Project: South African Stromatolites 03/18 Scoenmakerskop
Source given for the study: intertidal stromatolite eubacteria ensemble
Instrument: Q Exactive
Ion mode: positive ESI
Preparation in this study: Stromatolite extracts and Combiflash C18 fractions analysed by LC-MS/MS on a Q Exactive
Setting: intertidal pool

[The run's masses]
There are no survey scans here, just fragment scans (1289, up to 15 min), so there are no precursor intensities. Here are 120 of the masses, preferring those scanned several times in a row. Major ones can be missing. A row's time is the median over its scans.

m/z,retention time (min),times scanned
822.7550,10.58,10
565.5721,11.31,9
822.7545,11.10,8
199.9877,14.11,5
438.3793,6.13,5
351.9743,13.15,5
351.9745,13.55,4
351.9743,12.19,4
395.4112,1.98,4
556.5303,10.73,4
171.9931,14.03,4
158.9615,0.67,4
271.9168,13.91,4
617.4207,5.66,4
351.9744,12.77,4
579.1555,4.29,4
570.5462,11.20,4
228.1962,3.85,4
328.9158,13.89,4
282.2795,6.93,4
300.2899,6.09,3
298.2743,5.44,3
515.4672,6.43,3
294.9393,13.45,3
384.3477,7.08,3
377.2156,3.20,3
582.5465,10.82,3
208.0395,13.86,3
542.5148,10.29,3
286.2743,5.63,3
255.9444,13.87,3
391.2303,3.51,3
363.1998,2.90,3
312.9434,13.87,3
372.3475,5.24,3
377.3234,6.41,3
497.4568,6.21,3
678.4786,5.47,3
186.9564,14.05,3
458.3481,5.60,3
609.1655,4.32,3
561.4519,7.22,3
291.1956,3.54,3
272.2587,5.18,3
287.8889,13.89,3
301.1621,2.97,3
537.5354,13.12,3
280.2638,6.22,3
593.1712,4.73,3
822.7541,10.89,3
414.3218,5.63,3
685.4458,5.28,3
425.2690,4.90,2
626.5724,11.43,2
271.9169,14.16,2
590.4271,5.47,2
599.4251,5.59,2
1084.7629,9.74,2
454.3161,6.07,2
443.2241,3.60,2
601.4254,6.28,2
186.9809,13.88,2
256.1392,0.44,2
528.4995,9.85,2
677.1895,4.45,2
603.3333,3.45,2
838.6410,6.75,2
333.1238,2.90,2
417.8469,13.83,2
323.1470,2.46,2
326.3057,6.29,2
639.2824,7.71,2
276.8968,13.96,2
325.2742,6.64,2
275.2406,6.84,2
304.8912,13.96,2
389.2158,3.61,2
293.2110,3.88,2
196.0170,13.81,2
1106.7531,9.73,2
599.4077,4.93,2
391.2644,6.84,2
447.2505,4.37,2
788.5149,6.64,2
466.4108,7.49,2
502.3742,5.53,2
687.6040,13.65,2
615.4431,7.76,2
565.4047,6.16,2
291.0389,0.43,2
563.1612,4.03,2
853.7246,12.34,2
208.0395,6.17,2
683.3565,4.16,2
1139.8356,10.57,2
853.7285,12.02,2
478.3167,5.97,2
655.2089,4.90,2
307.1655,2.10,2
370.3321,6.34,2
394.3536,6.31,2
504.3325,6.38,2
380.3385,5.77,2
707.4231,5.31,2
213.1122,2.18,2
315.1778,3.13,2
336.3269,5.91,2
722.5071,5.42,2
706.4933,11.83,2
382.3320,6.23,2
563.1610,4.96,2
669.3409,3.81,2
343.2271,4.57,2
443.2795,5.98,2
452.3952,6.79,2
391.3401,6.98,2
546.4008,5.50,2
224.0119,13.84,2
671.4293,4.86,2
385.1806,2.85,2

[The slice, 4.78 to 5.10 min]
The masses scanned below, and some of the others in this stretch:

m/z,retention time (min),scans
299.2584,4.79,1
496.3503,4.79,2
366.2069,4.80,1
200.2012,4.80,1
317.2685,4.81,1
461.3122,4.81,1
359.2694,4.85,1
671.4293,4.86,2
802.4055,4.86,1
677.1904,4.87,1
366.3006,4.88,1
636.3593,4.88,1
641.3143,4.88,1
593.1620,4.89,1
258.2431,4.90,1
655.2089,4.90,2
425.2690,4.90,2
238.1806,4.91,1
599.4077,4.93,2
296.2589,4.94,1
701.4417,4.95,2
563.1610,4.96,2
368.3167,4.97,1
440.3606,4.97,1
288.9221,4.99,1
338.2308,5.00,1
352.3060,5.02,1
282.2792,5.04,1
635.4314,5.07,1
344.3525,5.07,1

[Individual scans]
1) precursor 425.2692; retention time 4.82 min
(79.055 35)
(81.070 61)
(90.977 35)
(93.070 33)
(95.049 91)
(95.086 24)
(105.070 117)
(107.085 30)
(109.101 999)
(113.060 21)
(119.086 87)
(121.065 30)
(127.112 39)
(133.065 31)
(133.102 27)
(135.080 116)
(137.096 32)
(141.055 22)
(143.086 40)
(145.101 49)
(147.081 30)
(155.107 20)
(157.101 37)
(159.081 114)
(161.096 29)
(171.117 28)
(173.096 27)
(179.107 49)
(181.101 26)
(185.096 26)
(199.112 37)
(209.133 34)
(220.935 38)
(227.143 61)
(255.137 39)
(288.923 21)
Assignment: [M+H]+ of C27H36O4; a weak lead is Apo-10a(2)-fucoxanthinal, CC(C=CC=O)=CC=CC=C(C)C=CC=C(C)C(=O)CC12OC1(C)CC(O)CC2(C)C or something close to it. (p = 0.51). Likely class: Prenol lipids.
Candidates for C27H36O4 [M+H]+, with the chance of each:
  Apo-10a(2)-fucoxanthinal, CC(C=CC=O)=CC=CC=C(C)C=CC=C(C)C(=O)CC12OC1(C)CC(O)CC2(C)C, p=0.40
  CC(C=CC=O)=CC=CC=C(C)C=CC=C(C)C(=O)CC(=O)C1(C)CC(O)CC1(C)C (in silico), p=0.05
  none of these, p=0.55
Peak formulas, by exact mass:
  81.070 C6H9+
  95.049 C6H7O+
  105.070 C8H9+
  109.101 C8H13+
  119.086 C9H11+
  135.080 C9H11O+
  145.101 C11H13+
  159.081 C11H11O+
  179.107 C11H15O2+
  227.143 C16H19O+ (loss of C11H18O3)

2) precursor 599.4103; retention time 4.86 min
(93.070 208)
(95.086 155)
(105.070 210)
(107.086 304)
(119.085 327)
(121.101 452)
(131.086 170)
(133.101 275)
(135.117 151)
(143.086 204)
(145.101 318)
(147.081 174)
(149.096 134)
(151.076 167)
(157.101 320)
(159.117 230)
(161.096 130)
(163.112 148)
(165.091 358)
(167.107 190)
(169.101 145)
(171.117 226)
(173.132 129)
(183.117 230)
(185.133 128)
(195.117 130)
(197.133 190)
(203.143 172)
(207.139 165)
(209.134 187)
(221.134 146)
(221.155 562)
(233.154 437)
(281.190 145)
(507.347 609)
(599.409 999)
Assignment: Tentative composition C40H55O4+. (p = 0.79).
Peak formulas, by exact mass:
  93.070 C7H9+
  95.086 C7H11+
  105.070 C8H9+
  107.086 C8H11+
  119.085 C9H11+
  121.101 C9H13+
  131.086 C10H11+
  133.101 C10H13+
  135.117 C10H15+
  143.086 C11H11+
  145.101 C11H13+
  147.081 C10H11O+
  149.096 C10H13O+
  151.076 C9H11O2+
  157.101 C12H13+
  159.117 C12H15+
  161.096 C11H13O+
  163.112 C11H15O+
  165.091 C10H13O2+
  167.107 C10H15O2+
  169.101 C13H13+
  171.117 C13H15+
  173.132 C13H17+
  183.117 C14H15+
  185.133 C14H17+
  195.117 C15H15+
  197.133 C15H17+
  203.143 C14H19O+
  221.134 C17H17+
  233.154 C15H21O2+
  281.190 C20H25O+
  507.347 C33H47O4+ (loss of C7H8)
  599.409 C40H55O4+ (precursor)

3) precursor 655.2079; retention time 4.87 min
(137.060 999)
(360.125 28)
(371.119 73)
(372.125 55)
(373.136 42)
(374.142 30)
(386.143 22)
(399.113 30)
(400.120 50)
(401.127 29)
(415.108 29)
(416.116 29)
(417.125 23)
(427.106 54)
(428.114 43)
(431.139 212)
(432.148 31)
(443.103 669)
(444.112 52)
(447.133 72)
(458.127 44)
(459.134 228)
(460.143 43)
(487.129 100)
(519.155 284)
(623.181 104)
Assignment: C39H31N2O8+; most likely C39H30N2O8 as [M+H]+. No structure assigned. This scan alone may not settle the call. (p = 0.77).
Peak formulas, by exact mass:
  137.060 C8H9O2+
  371.119 C26H15N2O+
  372.125 C23H18NO4+
  400.120 C24H18NO5+
  428.114 C25H18NO6+
  431.139 C28H19N2O3+
  443.103 C28H15N2O4+
  447.133 C28H19N2O4+
  459.134 C29H19N2O4+ (loss of C10H12O4)
  487.129 C30H19N2O5+ (loss of C9H12O3)
  519.155 C31H23N2O6+ (loss of C8H8O2)
  623.181 C38H27N2O7+ (loss of CH4O)

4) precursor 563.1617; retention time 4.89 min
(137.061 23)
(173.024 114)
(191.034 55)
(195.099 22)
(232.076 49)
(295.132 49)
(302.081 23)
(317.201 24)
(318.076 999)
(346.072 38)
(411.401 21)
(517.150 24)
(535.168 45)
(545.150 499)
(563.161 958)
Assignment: Tentative composition C36H23N2O5+. (p = 0.57).
Peak formulas, by exact mass:
  191.034 C10H7O4+
  232.076 C16H10NO+
  318.076 C19H12NO4+
  535.168 C35H23N2O4+ (loss of CO)
  545.150 C36H21N2O4+ (loss of H2O)
  563.161 C36H23N2O5+ (precursor)

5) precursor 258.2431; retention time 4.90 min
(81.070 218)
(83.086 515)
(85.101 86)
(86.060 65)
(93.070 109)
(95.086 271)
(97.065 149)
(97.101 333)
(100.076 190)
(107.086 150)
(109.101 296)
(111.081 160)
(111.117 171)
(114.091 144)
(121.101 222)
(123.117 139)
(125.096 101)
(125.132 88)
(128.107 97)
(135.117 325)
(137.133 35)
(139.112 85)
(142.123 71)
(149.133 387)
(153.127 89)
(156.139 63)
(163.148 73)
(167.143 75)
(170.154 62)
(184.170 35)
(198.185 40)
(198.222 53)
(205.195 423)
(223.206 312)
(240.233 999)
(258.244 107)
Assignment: The ion is C15H32NO2+. (p = 1.00).
Peak formulas, by exact mass:
  81.070 C6H9+
  83.086 C6H11+ (loss of C9H21NO2)
  85.101 C6H13+ (loss of C9H19NO2)
  86.060 C4H8NO+ (loss of C11H24O)
  93.070 C7H9+
  95.086 C7H11+
  97.065 C6H9O+
  97.101 C7H13+ (loss of C8H19NO2)
  100.076 C5H10NO+ (loss of C10H22O)
  107.086 C8H11+
  109.101 C8H13+
  111.081 C7H11O+
  111.117 C8H15+ (loss of C7H17NO2)
  114.091 C6H12NO+ (loss of C9H20O)
  121.101 C9H13+
  123.117 C9H15+
  125.096 C8H13O+
  125.132 C9H17+ (loss of C6H15NO2)
  128.107 C7H14NO+ (loss of C8H18O)
  135.117 C10H15+
  139.112 C9H15O+
  142.123 C8H16NO+ (loss of C7H16O)
  156.139 C9H18NO+ (loss of C6H14O)
  163.148 C12H19+
  170.154 C10H20NO+ (loss of C5H12O)
  198.185 C12H24NO+ (loss of C3H8O)
  198.222 C13H28N+ (loss of C2H4O2)
  205.195 C15H25+ (loss of 2 H2O + NH3)
  223.206 C15H27O+ (loss of H2O + NH3)
  240.233 C15H30NO+ (loss of H2O)
  258.244 C15H32NO2+ (precursor)

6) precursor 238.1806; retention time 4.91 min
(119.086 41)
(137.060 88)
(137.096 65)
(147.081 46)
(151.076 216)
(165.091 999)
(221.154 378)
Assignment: The ion is C14H24NO2+. (p = 1.00).
Peak formulas, by exact mass:
  119.086 C9H11+ (loss of C5H13NO2)
  137.060 C8H9O2+ (loss of C6H15N)
  137.096 C9H13O+ (loss of C5H11NO)
  151.076 C9H11O2+ (loss of C5H13N)
  165.091 C10H13O2+ (loss of C4H11N)
  221.154 C14H21O2+ (loss of NH3)

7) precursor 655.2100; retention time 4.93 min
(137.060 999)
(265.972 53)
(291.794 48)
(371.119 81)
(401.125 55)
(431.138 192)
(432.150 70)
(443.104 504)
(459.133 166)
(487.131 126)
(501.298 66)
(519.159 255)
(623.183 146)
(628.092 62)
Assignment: Neutral losses: CH4O to 623.183. Tentative formulas, best first: C27H43O14S2+ 0.85. Top candidate: [M+H]+ of C27H42O14S2. Assuming C27H43O14S2+: peaks explained: 623.183 C26H39O13S2+, 519.159 C19H35O12S2+, 487.131 C18H31O11S2+, 459.133 C20H27O10S+, 443.104 C16H27O10S2+, 431.138 C19H27O9S+, 401.125 C18H25O8S+, 137.060 C8H9O2+.

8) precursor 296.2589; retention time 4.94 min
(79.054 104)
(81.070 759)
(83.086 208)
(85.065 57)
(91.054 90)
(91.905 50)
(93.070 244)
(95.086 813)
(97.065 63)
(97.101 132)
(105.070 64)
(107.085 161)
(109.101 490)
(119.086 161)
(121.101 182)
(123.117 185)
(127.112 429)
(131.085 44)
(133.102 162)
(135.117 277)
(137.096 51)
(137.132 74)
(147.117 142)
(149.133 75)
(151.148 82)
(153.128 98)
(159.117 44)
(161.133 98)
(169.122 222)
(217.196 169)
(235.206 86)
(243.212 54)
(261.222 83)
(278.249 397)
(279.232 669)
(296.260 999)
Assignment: The ion is C18H34NO2+. (p = 1.00).
Peak formulas, by exact mass:
  79.054 C6H7+
  81.070 C6H9+
  83.086 C6H11+
  85.065 C5H9O+
  91.054 C7H7+
  93.070 C7H9+
  95.086 C7H11+
  97.065 C6H9O+ (loss of C12H25NO)
  97.101 C7H13+ (loss of C11H21NO2)
  105.070 C8H9+
  107.085 C8H11+ (loss of C10H23NO2)
  109.101 C8H13+ (loss of C10H21NO2)
  119.086 C9H11+
  121.101 C9H13+ (loss of C9H21NO2)
  123.117 C9H15+ (loss of C9H19NO2)
  127.112 C8H15O+ (loss of C10H19NO)
  131.085 C10H11+
  133.102 C10H13+
  135.117 C10H15+ (loss of C8H19NO2)
  137.096 C9H13O+ (loss of C9H21NO)
  137.132 C10H17+ (loss of C8H17NO2)
  147.117 C11H15+
  149.133 C11H17+ (loss of C7H17NO2)
  151.148 C11H19+ (loss of C7H15NO2)
  153.128 C10H17O+ (loss of C8H17NO)
  159.117 C12H15+
  161.133 C12H17+
  169.122 C10H17O2+ (loss of C8H17N)
  217.196 C16H25+
  235.206 C16H27O+ (loss of C2H7NO)
  243.212 C18H27+ (loss of 2 H2O + NH3)
  261.222 C18H29O+ (loss of H2O + NH3)
  278.249 C18H32NO+ (loss of H2O)
  279.232 C18H31O2+ (loss of NH3)
  296.260 C18H34NO2+ (precursor)

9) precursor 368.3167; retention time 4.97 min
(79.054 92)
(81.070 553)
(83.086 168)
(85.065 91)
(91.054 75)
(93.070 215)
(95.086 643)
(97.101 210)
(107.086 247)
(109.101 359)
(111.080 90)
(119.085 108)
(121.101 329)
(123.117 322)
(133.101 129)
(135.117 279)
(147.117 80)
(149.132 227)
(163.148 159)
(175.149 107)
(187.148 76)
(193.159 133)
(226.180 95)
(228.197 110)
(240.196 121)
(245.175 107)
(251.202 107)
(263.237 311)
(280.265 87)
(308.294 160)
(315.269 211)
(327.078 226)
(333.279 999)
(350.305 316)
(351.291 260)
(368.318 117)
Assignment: A weak lead: FA 20:1 amide of glycine, C22H41NO3, [M+H]+. (p = 0.51).
Peak formulas, by exact mass:
  79.054 C6H7+
  81.070 C6H9+
  83.086 C6H11+
  85.065 C5H9O+
  91.054 C7H7+
  93.070 C7H9+
  95.086 C7H11+
  97.101 C7H13+
  107.086 C8H11+
  109.101 C8H13+
  111.080 C7H11O+
  119.085 C9H11+
  121.101 C9H13+
  123.117 C9H15+
  133.101 C10H13+
  135.117 C10H15+
  147.117 C11H15+
  149.132 C11H17+
  163.148 C12H19+
  175.149 C13H19+
  187.148 C14H19+
  193.159 C13H21O+ (loss of C9H21NO2)
  226.180 C13H24NO2+ (loss of C9H18O)
  228.197 C13H26NO2+ (loss of C9H16O)
  240.196 C14H26NO2+ (loss of C8H16O)
  251.202 C16H27O2+ (loss of C6H15NO)
  263.237 C18H31O+ (loss of C4H11NO2)
  280.265 C18H34NO+ (loss of C4H8O2)
  315.269 C22H35O+ (loss of 2 H2O + NH3)
  333.279 C22H37O2+ (loss of H2O + NH3)
  350.305 C22H40NO2+ (loss of H2O)
  351.291 C22H39O3+ (loss of NH3)
  368.318 C22H42NO3+ (precursor)

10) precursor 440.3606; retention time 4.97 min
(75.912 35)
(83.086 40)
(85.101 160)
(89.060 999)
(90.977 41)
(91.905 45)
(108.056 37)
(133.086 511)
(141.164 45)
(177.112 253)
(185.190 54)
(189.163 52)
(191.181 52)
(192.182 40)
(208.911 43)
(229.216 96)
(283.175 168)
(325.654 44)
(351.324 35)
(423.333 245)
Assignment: C22H50NO7+; most likely C22H46O7 as [M+NH4]+. No structure assigned. (p = 0.97). Likely class: Organooxygen compounds.
Candidates for C22H46O7 [M+NH4]+, with the chance of each:
  CCCCCCCCCCOCCOCCOCCOCCOCCOCCO, p=0.45
  CC(C)CCCCCCCOCCOCCOCCOCCOCCOCCO, p=0.06
  none of these, p=0.49
Peak formulas, by exact mass:
  85.101 C6H13+
  89.060 C4H9O2+
  133.086 C6H13O3+
  141.164 C10H21+
  177.112 C8H17O4+
  185.190 C12H25O+
  189.163 C14H21+
  229.216 C14H29O2+
  283.175 C12H27O7+ (loss of C10H23N)
  423.333 C22H47O7+ (loss of NH3)

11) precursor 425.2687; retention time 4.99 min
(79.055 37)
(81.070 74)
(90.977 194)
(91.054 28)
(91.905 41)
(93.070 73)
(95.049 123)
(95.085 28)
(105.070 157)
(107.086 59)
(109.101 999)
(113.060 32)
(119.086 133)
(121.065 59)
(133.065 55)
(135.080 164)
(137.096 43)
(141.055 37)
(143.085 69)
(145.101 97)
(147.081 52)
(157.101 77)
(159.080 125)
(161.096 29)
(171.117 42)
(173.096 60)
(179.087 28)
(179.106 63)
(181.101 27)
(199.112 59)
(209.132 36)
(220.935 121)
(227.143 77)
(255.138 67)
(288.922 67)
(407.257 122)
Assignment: The ion is C27H37O4+. (p = 1.00). Likely class: Prenol lipids.
Peak formulas, by exact mass:
  81.070 C6H9+
  93.070 C7H9+
  95.049 C6H7O+
  105.070 C8H9+
  107.086 C8H11+
  109.101 C8H13+
  119.086 C9H11+
  121.065 C8H9O+
  133.065 C9H9O+
  135.080 C9H11O+
  137.096 C9H13O+
  143.085 C11H11+
  145.101 C11H13+
  147.081 C10H11O+
  157.101 C12H13+
  159.080 C11H11O+
  171.117 C13H15+
  173.096 C12H13O+
  179.106 C11H15O2+
  199.112 C14H15O+
  227.143 C16H19O+ (loss of C11H18O3)
  255.138 C17H19O2+ (loss of C10H18O2)
  407.257 C27H35O3+ (loss of H2O)

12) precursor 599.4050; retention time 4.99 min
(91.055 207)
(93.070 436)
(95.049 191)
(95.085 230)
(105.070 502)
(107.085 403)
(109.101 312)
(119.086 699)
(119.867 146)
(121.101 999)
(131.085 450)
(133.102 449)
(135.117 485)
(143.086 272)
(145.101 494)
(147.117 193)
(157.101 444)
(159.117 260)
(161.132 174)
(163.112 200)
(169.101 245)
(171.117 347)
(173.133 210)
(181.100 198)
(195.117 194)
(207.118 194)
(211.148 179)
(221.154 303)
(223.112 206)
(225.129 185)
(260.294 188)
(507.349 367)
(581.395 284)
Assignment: Neutral losses: H2O to 581.395. Tentative formulas, best first: C35H55N2O6+ 0.78. Top candidate: [M+H]+ of C35H54N2O6. Assuming C35H55N2O6+: assigned ions: 581.395 C35H53N2O5+, 507.349 C33H47O4+, 223.112 C16H15O+, 221.154 C14H21O2+, 211.148 C16H19+, 195.117 C15H15+, 173.133 C13H17+, 171.117 C13H15+, 169.101 C13H13+, 163.112 C11H15O+, 161.132 C12H17+, 159.117 C12H15+, 157.101 C12H13+, 147.117 C11H15+, 145.101 C11H13+, 143.086 C11H11+, 135.117 C10H15+, 133.102 C10H13+, 131.085 C10H11+, 121.101 C9H13+, 119.086 C9H11+, 109.101 C8H13+, 107.085 C8H11+, 105.070 C8H9+, 95.085 C7H11+, 95.049 C6H7O+, 93.070 C7H9+, 91.055 C7H7+.

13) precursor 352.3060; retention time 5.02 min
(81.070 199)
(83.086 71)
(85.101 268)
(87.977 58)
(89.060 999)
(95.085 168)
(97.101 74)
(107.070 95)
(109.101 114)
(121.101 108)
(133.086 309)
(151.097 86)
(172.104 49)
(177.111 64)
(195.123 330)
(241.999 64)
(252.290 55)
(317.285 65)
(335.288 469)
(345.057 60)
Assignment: C18H42NO5+; most likely C18H38O5 as [M+NH4]+. No structure assigned. (p = 0.77).
Candidates for C18H38O5 [M+NH4]+, with the chance of each:
  2-[2-[2-(2-decoxyethoxy)ethoxy]ethoxy]ethanol, CCCCCCCCCCOCCOCCOCCOCCO, p=0.44
  none of these, p=0.56
Peak formulas, by exact mass:
  81.070 C6H9+
  83.086 C6H11+
  85.101 C6H13+
  95.085 C7H11+
  97.101 C7H13+
  107.070 C4H11O3+
  109.101 C8H13+
  121.101 C9H13+
  151.097 C6H15O4+
  195.123 C8H19O5+ (loss of C10H23N)

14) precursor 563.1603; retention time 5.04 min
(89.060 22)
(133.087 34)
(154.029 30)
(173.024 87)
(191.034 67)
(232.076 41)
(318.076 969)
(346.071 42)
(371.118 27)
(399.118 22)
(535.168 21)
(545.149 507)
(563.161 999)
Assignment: Tentative composition C36H23N2O5+. (p = 0.57).
Peak formulas, by exact mass:
  191.034 C10H7O4+
  232.076 C16H10NO+
  318.076 C19H12NO4+
  346.071 C20H12NO5+
  545.149 C36H21N2O4+ (loss of H2O)
  563.161 C36H23N2O5+ (precursor)

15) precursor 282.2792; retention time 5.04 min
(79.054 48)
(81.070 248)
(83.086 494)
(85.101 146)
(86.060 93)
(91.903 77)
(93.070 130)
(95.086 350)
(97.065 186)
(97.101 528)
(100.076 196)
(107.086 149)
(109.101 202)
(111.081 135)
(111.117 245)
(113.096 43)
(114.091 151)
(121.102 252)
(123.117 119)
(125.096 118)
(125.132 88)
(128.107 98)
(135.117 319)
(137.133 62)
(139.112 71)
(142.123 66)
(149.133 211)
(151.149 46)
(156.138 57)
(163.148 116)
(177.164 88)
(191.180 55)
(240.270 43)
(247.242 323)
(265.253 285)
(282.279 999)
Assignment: A weak lead: FA 18:1 amide, C18H35NO, [M+H]+. (p = 0.52).
Peak formulas, by exact mass:
  79.054 C6H7+
  81.070 C6H9+
  83.086 C6H11+ (loss of C12H25NO)
  85.101 C6H13+ (loss of C12H23NO)
  86.060 C4H8NO+ (loss of C14H28)
  93.070 C7H9+
  95.086 C7H11+ (loss of C11H25NO)
  97.065 C6H9O+ (loss of C12H27N)
  97.101 C7H13+ (loss of C11H23NO)
  100.076 C5H10NO+ (loss of C13H26)
  107.086 C8H11+
  109.101 C8H13+ (loss of C10H23NO)
  111.081 C7H11O+ (loss of C11H25N)
  111.117 C8H15+ (loss of C10H21NO)
  113.096 C7H13O+ (loss of C11H23N)
  114.091 C6H12NO+ (loss of C12H24)
  121.102 C9H13+
  123.117 C9H15+ (loss of C9H21NO)
  125.096 C8H13O+ (loss of C10H23N)
  125.132 C9H17+ (loss of C9H19NO)
  128.107 C7H14NO+ (loss of C11H22)
  135.117 C10H15+
  137.133 C10H17+ (loss of C8H19NO)
  139.112 C9H15O+ (loss of C9H21N)
  142.123 C8H16NO+ (loss of C10H20)
  149.133 C11H17+
  151.149 C11H19+ (loss of C7H17NO)
  156.138 C9H18NO+ (loss of C9H18)
  240.270 C16H34N+ (loss of C2H2O)
  247.242 C18H31+ (loss of H2O + NH3)
  265.253 C18H33O+ (loss of NH3)
  282.279 C18H36NO+ (precursor)

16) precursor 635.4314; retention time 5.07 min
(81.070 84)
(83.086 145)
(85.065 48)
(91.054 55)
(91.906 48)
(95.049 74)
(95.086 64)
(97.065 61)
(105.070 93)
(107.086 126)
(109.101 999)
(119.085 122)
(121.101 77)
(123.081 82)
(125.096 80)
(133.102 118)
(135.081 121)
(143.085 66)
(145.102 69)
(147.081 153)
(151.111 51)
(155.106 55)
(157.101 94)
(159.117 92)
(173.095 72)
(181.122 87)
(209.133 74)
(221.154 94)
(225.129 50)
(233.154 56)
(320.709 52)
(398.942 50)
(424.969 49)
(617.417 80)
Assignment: Tentative composition C40H59O6+. (p = 0.57).
Peak formulas, by exact mass:
  81.070 C6H9+
  83.086 C6H11+
  85.065 C5H9O+
  91.054 C7H7+
  95.049 C6H7O+
  95.086 C7H11+
  97.065 C6H9O+
  105.070 C8H9+
  107.086 C8H11+
  109.101 C8H13+
  119.085 C9H11+
  121.101 C9H13+
  123.081 C8H11O+
  125.096 C8H13O+
  133.102 C10H13+
  135.081 C9H11O+
  143.085 C11H11+
  145.102 C11H13+
  147.081 C10H11O+
  151.111 C10H15O+
  155.106 C9H15O2+
  157.101 C12H13+
  159.117 C12H15+
  181.122 C11H17O2+
  209.133 C16H17+
  221.154 C14H21O2+
  233.154 C15H21O2+

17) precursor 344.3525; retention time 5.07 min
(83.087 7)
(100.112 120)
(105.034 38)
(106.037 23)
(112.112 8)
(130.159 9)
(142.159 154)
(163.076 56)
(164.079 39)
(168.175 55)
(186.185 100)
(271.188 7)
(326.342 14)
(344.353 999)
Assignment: C21H46NO2+; most likely C21H45NO2 as [M+H]+. No structure assigned. (p = 0.88).
Candidates for C21H45NO2 [M+H]+, with the chance of each:
  CCCCCCCCCCOCC(O)CN(CCCC)CCCC (in silico), p=0.11
  none of these, p=0.89
Peak formulas, by exact mass:
  83.087 C6H11+
  100.112 C6H14N+
  112.112 C7H14N+
  130.159 C8H20N+
  142.159 C9H20N+
  168.175 C11H22N+
  186.185 C11H24NO+ (loss of C10H22O)
  326.342 C21H44NO+ (loss of H2O)
  344.353 C21H46NO2+ (precursor)

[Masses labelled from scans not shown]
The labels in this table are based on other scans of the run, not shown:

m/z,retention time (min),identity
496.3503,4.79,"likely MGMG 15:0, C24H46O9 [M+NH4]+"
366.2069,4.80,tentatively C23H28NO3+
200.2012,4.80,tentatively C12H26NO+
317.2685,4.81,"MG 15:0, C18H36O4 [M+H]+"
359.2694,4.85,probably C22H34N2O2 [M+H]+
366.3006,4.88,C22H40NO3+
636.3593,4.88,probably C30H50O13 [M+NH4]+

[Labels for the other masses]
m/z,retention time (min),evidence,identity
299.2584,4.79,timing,probably [M+H-H2O]+ of the molecule that gives 317.2685 (MG 15:0)
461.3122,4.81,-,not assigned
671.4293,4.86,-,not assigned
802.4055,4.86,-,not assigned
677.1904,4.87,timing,probably [M+Na]+ of the molecule that gives 655.2089 (C39H30N2O8)
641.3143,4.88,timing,probably [M+Na]+ of the molecule that gives 636.3593 (C30H50O13)
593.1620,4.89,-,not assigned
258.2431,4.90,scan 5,C15H32NO2+
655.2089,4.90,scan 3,probably C39H30N2O8 [M+H]+
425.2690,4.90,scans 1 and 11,"tentatively Apo-10a(2)-fucoxanthinal or an isomer, C27H36O4 [M+H]+"
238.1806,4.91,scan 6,C14H24NO2+
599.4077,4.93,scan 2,tentatively C40H55O4+
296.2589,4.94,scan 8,C18H34NO2+
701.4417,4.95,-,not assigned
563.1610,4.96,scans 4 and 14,tentatively C36H23N2O5+
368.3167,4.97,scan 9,"tentatively FA 20:1 amide of glycine, C22H41NO3 [M+H]+"
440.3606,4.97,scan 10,probably C22H46O7 [M+NH4]+
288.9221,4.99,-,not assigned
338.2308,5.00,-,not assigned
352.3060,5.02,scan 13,probably C18H38O5 [M+NH4]+
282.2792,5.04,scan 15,"tentatively FA 18:1 amide, C18H35NO [M+H]+, usually a lab contaminant"
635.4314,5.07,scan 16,tentatively C40H59O6+
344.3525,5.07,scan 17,probably C21H45NO2 [M+H]+

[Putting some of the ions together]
- At 4.81 min, 2 masses probably come from one molecule, MG 15:0 (C18H36O4): 317.2685 [M+H]+ and 299.2584 [M+H-H2O]+.
- At 4.88 min, 2 masses probably come from one molecule, C30H50O13: 636.3593 [M+NH4]+ and 641.3143 [M+Na]+.
- At 4.90 min, 2 masses probably come from one molecule, C39H30N2O8: 655.2089 [M+H]+ and 677.1904 [M+Na]+.